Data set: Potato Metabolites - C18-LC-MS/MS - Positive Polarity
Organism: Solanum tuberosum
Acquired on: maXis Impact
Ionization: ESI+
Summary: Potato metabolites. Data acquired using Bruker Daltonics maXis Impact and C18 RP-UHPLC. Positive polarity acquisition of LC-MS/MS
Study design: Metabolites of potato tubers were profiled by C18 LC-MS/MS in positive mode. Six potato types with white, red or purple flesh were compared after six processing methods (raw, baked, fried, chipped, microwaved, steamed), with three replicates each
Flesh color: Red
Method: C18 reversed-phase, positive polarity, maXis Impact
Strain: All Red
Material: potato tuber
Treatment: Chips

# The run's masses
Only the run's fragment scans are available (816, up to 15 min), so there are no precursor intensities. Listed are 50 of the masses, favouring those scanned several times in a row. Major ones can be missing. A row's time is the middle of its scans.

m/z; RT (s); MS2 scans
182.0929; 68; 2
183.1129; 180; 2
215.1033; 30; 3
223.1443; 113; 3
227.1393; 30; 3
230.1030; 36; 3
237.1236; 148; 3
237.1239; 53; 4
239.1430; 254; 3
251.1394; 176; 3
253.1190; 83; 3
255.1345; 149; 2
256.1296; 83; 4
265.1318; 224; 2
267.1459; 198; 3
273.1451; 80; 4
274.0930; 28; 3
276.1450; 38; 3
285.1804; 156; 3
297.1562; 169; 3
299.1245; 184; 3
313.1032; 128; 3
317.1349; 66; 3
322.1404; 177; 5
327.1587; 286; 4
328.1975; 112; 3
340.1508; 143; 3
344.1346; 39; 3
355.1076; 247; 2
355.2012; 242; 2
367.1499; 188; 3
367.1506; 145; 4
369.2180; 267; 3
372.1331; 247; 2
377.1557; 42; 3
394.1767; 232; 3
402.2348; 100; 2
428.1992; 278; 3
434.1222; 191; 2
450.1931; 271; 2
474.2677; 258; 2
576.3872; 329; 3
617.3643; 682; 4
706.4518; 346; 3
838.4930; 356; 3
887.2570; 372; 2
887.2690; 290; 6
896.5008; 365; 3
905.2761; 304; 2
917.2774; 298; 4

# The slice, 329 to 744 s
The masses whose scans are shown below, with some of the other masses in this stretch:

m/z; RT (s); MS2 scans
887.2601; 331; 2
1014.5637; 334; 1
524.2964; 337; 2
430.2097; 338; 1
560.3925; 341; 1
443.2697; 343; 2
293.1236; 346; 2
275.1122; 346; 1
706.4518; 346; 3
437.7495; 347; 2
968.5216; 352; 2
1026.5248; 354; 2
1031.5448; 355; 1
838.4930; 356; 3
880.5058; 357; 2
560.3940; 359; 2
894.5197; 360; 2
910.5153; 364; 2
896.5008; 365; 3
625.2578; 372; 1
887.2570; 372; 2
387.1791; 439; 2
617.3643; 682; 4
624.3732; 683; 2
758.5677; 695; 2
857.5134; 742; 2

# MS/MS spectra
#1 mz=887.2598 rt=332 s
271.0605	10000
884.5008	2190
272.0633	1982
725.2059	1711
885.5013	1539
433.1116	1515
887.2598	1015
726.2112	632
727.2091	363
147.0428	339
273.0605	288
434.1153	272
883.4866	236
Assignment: C42H47O21+; most likely C42H47O21 as [M]+. No structure assigned. Estimated probability 0.89.
Structure candidates for C42H47O21 [M]+, most likely first: 0.46 Pelargonidin 3-(4'''-p-coumarylrutinoside)-5-glucoside, CC1OC(OCC2OC(Oc3cc4c(OC5OC(CO)C(O)C(O)C5O)cc(O)cc4[o+]c3-c3ccc(O)cc3)C(O)C(O)C2O)C(O)C(O)C1OC(=O)C=Cc1ccc(O)cc1; 0.54 other
Peak formulas, by exact mass: 271.0605 = C15H11O5+; 433.1116 = C21H21O10+; 725.2059 = C36H37O16+ (C6H10O5 lost); 887.2598 = C42H47O21+ (precursor)

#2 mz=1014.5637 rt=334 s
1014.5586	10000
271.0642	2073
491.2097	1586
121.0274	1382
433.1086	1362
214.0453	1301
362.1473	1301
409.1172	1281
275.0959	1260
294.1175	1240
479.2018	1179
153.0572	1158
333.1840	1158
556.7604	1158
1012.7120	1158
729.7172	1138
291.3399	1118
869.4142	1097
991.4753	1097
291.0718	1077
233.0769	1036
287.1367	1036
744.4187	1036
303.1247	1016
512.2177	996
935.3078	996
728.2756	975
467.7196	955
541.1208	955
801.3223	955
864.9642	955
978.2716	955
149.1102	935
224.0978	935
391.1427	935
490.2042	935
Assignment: Best ion formula, uncertain: C51H84NO19+. Estimated probability 0.54.
Peak formulas, by exact mass: 121.0274 = C7H5O2+; 153.0572 = C11H7N+•; 271.0642 = C8H15O10+; 275.0959 = C8H19O10+; 287.1367 = C13H21NO6+•; 291.0718 = C11H15O9+; 294.1175 = C11H20NO8+; 333.1840 = C23H25O2+; 391.1427 = C13H27O13+; 409.1172 = C12H25O15+; 433.1086 = C28H17O5+; 479.2018 = C35H27O2+; 728.2756 = C33H46NO17+; 744.4187 = C37H62NO14+; 801.3223 = C37H53O19+; 869.4142 = C43H65O18+ (C8H19NO lost); 1014.5586 = C51H84NO19+ (precursor)

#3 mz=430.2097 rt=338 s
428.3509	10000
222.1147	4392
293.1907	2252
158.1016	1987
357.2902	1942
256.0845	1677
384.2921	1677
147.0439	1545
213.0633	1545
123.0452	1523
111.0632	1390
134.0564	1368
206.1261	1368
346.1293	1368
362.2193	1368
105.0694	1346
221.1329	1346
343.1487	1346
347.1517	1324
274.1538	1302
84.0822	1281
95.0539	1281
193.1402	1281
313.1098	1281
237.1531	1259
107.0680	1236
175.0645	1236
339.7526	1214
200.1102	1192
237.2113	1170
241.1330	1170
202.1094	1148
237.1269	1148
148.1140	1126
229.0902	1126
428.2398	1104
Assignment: Small ions: 123.0452 C7H7O2+, 105.0694 C8H9+. Formula: undetermined. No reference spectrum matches.

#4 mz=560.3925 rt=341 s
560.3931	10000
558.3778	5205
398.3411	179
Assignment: Tentative formulas, best first: C33H54NO6+, score 0.34. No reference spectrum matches.

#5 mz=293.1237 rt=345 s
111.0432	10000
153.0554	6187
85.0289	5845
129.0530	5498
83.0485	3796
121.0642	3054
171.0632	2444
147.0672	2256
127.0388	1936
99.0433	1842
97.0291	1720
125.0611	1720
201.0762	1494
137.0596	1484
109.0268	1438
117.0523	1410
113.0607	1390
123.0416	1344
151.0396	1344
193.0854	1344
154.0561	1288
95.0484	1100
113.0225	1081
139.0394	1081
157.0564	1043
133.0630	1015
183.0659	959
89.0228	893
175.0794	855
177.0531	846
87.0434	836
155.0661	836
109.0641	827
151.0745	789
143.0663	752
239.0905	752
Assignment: The ion is C12H21O8+. Estimated probability 1.00.
Peak formulas, by exact mass: 83.0485 = C5H7O+; 85.0289 = C4H5O2+; 87.0434 = C4H7O2+; 89.0228 = C3H5O3+; 95.0484 = C6H7O+ (C6H14O7 lost); 97.0291 = C5H5O2+ (C7H16O6 lost); 99.0433 = C5H7O2+ (C7H14O6 lost); 109.0641 = C7H9O+ (C5H12O7 lost); 111.0432 = C6H7O2+ (C6H14O6 lost); 113.0225 = C5H5O3+ (C7H16O5 lost); 113.0607 = C6H9O2+ (C6H12O6 lost); 121.0642 = C8H9O+; 127.0388 = C6H7O3+ (C6H14O5 lost); 137.0596 = C8H9O2+; 139.0394 = C7H7O3+; 151.0396 = C8H7O3+; 151.0745 = C9H11O2+; 153.0554 = C8H9O3+; 177.0531 = C10H9O3+; 183.0659 = C9H11O4+; 193.0854 = C11H13O3+; 201.0762 = C9H13O5+ (C3H8O3 lost); 239.0905 = C12H15O5+ (3 H2O lost)

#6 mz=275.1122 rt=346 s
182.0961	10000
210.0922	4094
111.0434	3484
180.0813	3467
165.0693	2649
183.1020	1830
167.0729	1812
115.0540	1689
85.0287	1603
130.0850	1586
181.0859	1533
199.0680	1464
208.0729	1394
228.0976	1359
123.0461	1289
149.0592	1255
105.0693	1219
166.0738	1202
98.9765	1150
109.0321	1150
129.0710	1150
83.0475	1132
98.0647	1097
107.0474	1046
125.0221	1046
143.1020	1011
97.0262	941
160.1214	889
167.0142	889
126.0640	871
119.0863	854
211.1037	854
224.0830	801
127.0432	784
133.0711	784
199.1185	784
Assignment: The ion is C12H19O7+. Another ion of the same compound would help confirm this. Much of the strong signal is not assigned to this ion.

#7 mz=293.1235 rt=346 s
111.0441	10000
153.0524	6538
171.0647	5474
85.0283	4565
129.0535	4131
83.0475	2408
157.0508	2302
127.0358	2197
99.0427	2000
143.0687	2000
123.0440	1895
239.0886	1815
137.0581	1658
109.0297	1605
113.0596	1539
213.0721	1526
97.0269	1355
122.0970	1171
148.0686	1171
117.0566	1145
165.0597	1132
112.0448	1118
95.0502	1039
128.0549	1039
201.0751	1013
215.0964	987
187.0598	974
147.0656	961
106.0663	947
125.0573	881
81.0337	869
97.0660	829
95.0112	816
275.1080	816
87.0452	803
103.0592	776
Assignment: Best ion formula, uncertain: C12H21O8+. This scan alone may not settle the call.

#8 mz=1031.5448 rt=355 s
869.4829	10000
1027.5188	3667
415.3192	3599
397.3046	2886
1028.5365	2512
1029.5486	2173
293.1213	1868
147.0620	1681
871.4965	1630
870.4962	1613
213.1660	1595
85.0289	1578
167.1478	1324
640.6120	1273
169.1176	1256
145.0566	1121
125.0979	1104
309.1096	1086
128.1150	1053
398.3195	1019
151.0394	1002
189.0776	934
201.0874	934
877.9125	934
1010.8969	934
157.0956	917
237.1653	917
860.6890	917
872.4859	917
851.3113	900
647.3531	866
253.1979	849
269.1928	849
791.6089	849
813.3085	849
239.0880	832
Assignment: The ion is C51H83O21+. This scan alone may not settle the call.

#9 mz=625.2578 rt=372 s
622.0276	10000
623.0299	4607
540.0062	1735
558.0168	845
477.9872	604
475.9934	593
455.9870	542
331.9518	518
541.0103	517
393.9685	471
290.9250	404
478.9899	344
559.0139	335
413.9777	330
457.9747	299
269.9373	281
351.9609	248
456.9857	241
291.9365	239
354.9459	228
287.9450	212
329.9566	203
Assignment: Best ion formula, uncertain: C36H37N2O8+. Much of the strong signal is not assigned to this ion.

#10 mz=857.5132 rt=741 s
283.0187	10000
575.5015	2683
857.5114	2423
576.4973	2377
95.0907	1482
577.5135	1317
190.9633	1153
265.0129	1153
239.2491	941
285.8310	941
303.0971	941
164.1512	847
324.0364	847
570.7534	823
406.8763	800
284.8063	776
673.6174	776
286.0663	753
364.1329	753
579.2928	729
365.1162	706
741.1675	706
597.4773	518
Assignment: C43H79NaO13P+; most likely C43H79O13P as [M+Na]+. No structure assigned. Estimated probability 0.97.
Peak formulas, by exact mass: 283.0187 = C6H13NaO9P+; 857.5114 = C43H79NaO13P+ (precursor)

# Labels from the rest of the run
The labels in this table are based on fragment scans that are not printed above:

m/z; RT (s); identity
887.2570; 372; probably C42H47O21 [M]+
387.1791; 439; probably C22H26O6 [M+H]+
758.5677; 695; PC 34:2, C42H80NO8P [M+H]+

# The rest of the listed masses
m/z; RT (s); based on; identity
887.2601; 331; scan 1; probably C42H47O21 [M]+
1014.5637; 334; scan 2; tentatively C51H84NO19+
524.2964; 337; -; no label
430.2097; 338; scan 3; no label
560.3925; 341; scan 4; no label
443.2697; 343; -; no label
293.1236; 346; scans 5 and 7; C12H21O8+
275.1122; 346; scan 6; probably C12H19O7+ (the spectrum may be mixed)
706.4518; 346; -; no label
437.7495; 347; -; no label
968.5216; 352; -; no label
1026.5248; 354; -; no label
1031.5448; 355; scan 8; probably C51H83O21+
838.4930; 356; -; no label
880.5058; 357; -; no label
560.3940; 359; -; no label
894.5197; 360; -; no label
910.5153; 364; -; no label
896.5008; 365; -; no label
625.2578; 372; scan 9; tentatively C36H37N2O8+ (the spectrum may be mixed)
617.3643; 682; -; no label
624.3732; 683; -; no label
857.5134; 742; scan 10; probably C43H79O13P [M+Na]+